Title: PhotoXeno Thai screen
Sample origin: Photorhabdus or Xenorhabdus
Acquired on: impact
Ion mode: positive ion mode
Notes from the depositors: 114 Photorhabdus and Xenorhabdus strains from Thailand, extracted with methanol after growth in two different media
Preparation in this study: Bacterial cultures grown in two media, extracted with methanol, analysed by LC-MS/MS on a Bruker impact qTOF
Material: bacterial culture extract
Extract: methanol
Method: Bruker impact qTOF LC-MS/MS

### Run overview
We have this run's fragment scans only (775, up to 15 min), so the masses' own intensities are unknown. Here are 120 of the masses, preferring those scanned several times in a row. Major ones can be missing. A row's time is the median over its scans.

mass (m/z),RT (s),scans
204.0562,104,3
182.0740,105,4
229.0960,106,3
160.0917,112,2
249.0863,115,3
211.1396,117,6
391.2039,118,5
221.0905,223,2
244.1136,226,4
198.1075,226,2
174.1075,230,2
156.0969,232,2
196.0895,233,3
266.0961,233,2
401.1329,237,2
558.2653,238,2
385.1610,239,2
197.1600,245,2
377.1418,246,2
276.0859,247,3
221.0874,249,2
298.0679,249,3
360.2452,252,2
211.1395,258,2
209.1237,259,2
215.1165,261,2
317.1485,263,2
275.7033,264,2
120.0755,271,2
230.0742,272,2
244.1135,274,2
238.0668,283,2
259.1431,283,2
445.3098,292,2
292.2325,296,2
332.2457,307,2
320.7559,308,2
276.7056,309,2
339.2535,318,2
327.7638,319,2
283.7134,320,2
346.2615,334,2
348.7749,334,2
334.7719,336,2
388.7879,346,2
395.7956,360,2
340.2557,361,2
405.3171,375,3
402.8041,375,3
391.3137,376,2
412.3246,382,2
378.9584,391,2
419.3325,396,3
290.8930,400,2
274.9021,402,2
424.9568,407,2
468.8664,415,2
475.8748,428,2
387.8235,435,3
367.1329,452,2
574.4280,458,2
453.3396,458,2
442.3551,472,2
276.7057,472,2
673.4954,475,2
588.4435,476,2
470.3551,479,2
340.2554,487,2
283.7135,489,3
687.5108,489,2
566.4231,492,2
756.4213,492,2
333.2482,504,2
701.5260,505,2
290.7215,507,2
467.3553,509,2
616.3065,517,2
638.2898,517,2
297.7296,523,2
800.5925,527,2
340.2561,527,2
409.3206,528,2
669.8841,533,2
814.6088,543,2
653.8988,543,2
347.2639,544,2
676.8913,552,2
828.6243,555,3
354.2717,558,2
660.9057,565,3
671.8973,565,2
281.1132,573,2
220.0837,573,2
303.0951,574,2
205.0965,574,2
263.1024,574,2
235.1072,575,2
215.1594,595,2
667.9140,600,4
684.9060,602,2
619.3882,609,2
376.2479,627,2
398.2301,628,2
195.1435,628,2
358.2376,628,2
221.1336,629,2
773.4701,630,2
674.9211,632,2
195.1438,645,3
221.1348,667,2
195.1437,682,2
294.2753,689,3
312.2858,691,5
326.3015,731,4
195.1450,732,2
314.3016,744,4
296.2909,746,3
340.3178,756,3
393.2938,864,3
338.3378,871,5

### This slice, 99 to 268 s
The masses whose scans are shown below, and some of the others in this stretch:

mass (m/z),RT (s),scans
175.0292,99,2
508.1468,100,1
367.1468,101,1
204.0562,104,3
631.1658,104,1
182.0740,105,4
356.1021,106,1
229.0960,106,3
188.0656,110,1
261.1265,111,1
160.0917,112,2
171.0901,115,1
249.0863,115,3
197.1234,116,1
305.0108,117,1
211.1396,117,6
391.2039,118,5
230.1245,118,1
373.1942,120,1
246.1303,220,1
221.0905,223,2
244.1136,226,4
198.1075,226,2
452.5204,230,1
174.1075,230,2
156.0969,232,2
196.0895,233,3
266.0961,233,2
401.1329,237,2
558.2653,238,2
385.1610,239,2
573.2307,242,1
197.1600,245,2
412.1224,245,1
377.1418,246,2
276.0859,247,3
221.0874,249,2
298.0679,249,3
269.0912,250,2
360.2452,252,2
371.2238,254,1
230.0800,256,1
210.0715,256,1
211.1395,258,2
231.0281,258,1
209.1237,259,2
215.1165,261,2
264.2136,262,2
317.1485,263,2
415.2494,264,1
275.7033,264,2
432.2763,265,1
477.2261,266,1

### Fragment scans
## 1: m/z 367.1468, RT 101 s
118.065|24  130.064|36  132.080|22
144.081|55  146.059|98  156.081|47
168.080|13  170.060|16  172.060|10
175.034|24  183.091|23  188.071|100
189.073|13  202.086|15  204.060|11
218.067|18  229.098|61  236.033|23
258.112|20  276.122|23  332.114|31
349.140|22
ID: Tentative: 1-beta-D-Glucopyranosyl-L-tryptophan (C17H22N2O7, [M+H]+), O1C(CO)C(O)C(O)C(O)C1n1cc(CC(N)C(=O)O)c2ccccc21, or a close isomer.
Peak assignments:
118.065 C8H8N+
130.064 C9H8N+
132.080 C9H10N+
144.081 C10H10N+
146.059 C9H8NO+
156.081 C11H10N+
168.080 C12H10N+
170.060 C11H8NO+
172.060 C7H10NO4+
183.091 C12H11N2+
188.071 C11H10NO2+
202.086 C12H12NO2+
229.098 C13H13N2O2+
258.112 C15H16NO3+
276.122 C15H18NO4+ (loss of C2H5NO3)
332.114 C17H18NO6+ (loss of H2O + NH3)

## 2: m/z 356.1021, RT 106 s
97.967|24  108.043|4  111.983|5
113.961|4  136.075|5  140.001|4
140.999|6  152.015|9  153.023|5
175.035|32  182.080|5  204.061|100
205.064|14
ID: Not annotated.

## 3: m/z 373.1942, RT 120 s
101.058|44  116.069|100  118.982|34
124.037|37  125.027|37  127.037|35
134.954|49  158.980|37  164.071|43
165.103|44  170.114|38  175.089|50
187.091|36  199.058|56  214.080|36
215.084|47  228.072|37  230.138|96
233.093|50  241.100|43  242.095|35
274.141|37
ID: Tentative composition C17H29N2O7+. This ion alone may not settle the call.
Peak assignments:
101.058 C5H9O2+
116.069 C5H10NO2+
127.037 C6H7O3+
164.071 C9H10NO2+
165.103 C9H13N2O+
199.058 C9H11O5+
215.084 C5H15N2O7+
230.138 C11H20NO4+
241.100 C7H17N2O7+
274.141 C16H20NO3+

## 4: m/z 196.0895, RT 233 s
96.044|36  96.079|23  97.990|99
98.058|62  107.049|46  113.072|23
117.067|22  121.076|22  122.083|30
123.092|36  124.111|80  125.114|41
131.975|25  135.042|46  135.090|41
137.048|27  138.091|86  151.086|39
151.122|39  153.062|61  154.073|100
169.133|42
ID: Small ions: 123.092 C7H11N2+.

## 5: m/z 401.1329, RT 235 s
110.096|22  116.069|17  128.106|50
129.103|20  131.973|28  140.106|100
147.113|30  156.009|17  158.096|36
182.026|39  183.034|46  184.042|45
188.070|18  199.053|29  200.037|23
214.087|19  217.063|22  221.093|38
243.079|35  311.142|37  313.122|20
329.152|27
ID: Small ions: 116.069 C5H10NO2+.

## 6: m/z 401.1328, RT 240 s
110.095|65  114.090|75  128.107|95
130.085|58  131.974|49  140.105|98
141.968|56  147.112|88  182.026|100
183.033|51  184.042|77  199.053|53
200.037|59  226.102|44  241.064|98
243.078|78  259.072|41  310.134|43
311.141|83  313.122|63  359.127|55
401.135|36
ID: Not annotated.

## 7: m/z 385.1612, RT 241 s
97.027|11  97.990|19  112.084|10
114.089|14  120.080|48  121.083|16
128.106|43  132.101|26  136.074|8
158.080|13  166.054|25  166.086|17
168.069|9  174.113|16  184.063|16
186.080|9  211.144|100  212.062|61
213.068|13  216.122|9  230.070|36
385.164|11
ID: No annotation.

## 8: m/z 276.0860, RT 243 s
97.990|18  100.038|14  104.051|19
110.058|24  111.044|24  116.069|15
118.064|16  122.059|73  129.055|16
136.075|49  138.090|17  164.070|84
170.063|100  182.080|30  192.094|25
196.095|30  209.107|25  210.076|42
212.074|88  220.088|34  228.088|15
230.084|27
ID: Small ions: 116.069 C5H10NO2+. Formula candidates: C11H18NO5S+ 0.14.

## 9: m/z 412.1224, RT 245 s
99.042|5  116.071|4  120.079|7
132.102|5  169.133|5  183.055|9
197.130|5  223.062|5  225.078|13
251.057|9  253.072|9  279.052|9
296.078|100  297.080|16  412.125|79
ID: Not annotated.

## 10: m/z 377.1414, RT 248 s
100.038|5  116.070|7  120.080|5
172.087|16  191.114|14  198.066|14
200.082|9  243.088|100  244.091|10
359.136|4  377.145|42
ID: Tentatively Riboflavin, Cc1cc2nc3c(=O)[nH]c(=O)nc-3n(CC(O)C(O)C(O)CO)c2cc1C (C17H20N4O6, [M+H]+).
Chance of each structure for C17H20N4O6 [M+H]+:
Riboflavin, Cc1cc2nc3c(=O)[nH]c(=O)nc-3n(CC(O)C(O)C(O)CO)c2cc1C, p=61%
Cc1cc2nc(-c3nnco3)c(=O)n(CC(O)C(O)C(O)CO)c2cc1C, p=14%
Cc1cc2nc3[nH]c(=O)n(CC(O)C(O)C(O)CO)c(=O)c3nc2cc1C, p=7%
Cc1cccc2c1nc1c(=O)n(C)c(=O)nc-1n2CC(O)C(O)C(O)CO, p=6%
none of these, p=12%
Peak assignments:
100.038 C4H6NO2+
116.070 C5H10NO2+
120.080 C8H10N+
198.066 C11H8N3O+
359.136 C17H19N4O5+ (loss of H2O)
377.145 C17H21N4O6+ precursor

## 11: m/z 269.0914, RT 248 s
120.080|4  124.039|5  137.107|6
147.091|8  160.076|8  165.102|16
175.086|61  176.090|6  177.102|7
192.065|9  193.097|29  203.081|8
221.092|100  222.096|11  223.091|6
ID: Formula candidates: C15H13N2O3+ 0.29; C12H17N2O3S+ 0.14.

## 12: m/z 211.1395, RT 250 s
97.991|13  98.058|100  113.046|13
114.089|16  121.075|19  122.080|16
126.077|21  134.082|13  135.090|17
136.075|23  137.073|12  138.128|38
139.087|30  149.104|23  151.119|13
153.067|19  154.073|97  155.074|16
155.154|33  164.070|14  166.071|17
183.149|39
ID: Tentative composition C6H19N4O4+. May be an in-source fragment. Much of the strong signal is not assigned to this ion.

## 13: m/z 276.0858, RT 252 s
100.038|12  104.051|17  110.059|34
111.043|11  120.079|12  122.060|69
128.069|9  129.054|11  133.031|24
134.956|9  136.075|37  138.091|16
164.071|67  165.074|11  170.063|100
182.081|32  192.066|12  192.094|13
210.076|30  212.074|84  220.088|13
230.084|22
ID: Formula candidates: C11H18NO5S+ 0.23.

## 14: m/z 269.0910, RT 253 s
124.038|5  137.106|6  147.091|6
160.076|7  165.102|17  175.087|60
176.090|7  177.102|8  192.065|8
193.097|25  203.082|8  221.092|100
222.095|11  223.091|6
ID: Formula candidates: C15H13N2O3+ 0.62. If C15H13N2O3+: assigned product ions: 203.082 C11H11N2O2+, 192.065 C10H10NO3+, 160.076 C10H10NO+, 124.038 C6H6NO2+.

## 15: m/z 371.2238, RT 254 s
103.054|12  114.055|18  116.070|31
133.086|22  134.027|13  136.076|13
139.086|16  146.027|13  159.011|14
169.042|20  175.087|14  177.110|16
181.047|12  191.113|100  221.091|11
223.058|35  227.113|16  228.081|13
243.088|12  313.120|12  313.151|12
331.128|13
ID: Small ions: 116.070 C5H10NO2+, 114.055 C5H8NO2+.

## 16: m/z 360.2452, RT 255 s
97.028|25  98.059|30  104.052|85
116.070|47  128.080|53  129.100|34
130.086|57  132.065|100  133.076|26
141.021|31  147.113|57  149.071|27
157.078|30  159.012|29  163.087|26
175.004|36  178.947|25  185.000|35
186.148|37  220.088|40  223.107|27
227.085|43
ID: Small ions: 116.070 C5H10NO2+.

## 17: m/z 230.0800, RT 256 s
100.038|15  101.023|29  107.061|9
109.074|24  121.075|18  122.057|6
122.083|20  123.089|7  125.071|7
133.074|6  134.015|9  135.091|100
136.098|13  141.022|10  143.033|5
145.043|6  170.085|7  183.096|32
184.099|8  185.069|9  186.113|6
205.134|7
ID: Tentative composition C13H12NO3+. A better scan would help confirm this. Much of the strong signal is not assigned to this ion.

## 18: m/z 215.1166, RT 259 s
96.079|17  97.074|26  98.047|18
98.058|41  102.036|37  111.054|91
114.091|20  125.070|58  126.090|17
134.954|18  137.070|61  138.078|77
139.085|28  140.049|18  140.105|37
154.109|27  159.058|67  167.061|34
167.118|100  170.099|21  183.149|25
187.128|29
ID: Mass differences fit C6H6 to 137.070. Formula candidates: C13H15N2O+ 0.70. The first would be C13H14N2O as [M+H]+. If C13H15N2O+: fragment formulas: 167.061 C11H7N2+, 140.049 C10H6N+, 139.085 C7H11N2O+, 137.070 C7H9N2O+, 126.090 C7H12NO+, 125.070 C6H9N2O+, 111.054 C5H7N2O+, 98.058 C5H8NO+, 97.074 C5H9N2+, 96.079 C6H10N+.

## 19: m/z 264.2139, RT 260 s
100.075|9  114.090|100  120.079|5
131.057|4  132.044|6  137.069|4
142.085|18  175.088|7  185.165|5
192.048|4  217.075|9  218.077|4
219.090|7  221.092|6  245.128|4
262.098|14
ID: Formula candidates: C13H30NO4+ 0.33.

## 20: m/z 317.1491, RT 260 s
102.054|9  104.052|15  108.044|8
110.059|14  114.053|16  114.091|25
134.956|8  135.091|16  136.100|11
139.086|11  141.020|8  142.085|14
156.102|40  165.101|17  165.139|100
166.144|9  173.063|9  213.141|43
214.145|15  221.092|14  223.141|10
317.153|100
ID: Small ions: 165.139 C10H17N2+, 102.054 C4H8NO2+.

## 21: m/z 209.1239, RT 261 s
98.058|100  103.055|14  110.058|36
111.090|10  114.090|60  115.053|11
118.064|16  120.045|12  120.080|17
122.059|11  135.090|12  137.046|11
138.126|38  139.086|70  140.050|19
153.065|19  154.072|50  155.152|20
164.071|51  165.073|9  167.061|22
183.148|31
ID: No confident match or formula.

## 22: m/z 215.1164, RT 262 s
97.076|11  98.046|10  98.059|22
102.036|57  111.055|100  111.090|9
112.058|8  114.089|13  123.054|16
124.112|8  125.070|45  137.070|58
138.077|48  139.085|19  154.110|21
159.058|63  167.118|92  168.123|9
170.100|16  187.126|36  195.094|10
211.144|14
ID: Mass differences fit C6H6 to 137.070. Small ions: 124.112 C8H14N+.

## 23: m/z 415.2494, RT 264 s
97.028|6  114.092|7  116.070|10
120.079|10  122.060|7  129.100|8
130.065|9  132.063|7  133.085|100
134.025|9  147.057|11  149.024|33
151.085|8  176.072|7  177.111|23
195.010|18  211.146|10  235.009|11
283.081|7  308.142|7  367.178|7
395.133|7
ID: Small ions: 132.063 C5H10NO3+, 116.070 C5H10NO2+.

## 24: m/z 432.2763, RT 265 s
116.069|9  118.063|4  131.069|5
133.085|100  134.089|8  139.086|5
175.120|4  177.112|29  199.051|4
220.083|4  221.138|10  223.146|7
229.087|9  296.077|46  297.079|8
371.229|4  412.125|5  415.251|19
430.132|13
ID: [M+NH4]+ of C18H38O10; a weak lead is Nonaethylene glycol, OCCOCCOCCOCCOCCOCCOCCOCCOCCO or something close to it. A better scan would help confirm this.
Chance of each structure for C18H38O10 [M+NH4]+:
Nonaethylene glycol, OCCOCCOCCOCCOCCOCCOCCOCCOCCO, p=35%
none of these, p=65%
Peak assignments:
131.069 C6H11O3+
133.085 C6H13O3+
177.112 C8H17O4+
221.138 C10H21O5+
223.146 C17H19+
371.229 C16H35O9+ (loss of C2H7NO)
415.251 C18H39O10+ (loss of NH3)

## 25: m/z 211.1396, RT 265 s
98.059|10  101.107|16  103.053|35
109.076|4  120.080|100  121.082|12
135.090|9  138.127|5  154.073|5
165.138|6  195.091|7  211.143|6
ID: Ion C11H19N2O2+, likely [M+H]+ of C11H18N2O2; structure open.
Peak assignments:
98.059 C5H8NO+
101.107 C5H13N2+
103.053 C8H7+
109.076 C6H9N2+
120.080 C8H10N+ (loss of C3H9NO2)
135.090 C8H11N2+ (loss of C3H8O2)
138.127 C9H16N+ (loss of C2H3NO2)
165.138 C10H17N2+ (loss of CH2O2)
211.143 C11H19N2O2+ precursor

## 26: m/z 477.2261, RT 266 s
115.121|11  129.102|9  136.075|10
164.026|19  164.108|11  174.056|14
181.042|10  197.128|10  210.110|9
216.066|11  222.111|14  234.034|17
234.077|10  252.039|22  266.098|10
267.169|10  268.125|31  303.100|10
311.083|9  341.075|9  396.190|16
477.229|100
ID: Small ions: 115.121 C6H15N2+.

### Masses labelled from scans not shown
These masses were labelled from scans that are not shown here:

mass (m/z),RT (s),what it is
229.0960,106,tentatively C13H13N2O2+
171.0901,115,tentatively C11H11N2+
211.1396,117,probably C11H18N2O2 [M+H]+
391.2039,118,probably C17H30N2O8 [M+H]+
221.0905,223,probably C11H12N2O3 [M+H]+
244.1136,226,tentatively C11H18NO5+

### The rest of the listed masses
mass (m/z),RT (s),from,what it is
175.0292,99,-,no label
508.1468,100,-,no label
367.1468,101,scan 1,"tentatively 1-beta-D-Glucopyranosyl-L-tryptophan or an isomer, C17H22N2O7 [M+H]+"
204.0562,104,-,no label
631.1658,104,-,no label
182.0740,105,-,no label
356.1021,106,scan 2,no label
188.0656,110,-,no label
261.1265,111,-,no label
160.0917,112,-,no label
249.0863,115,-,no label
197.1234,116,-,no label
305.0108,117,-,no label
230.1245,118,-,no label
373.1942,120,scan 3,tentatively C17H29N2O7+
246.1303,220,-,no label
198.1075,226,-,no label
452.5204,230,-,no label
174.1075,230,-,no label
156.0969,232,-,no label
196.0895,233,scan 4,no label
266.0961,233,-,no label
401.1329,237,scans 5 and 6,no label
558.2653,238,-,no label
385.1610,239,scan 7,no label
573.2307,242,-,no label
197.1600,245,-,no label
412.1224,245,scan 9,no label
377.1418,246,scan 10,"tentatively Riboflavin, C17H20N4O6 [M+H]+"
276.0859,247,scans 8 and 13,no label
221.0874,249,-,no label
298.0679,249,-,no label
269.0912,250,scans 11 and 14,no label
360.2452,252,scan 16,no label
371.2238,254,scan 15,no label
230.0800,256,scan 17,tentatively C13H12NO3+ (the spectrum may be mixed)
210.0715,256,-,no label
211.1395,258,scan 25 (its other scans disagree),probably C11H18N2O2 [M+H]+
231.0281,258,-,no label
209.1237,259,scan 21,no label
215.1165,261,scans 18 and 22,no label
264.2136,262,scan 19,no label
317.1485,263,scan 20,no label
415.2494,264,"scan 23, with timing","probably [M+H]+ of the molecule that gives 432.2763 (tentatively Nonaethylene glycol or an isomer), usually a lab contaminant"
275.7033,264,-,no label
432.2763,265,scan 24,"tentatively Nonaethylene glycol or an isomer, C18H38O10 [M+NH4]+, usually a lab contaminant"
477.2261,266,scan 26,no label

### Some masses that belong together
- At 265 s, 2 masses probably come from one molecule, tentatively Nonaethylene glycol or an isomer (C18H38O10), usually a lab contaminant: 432.2763 [M+NH4]+ and 415.2494 [M+H]+.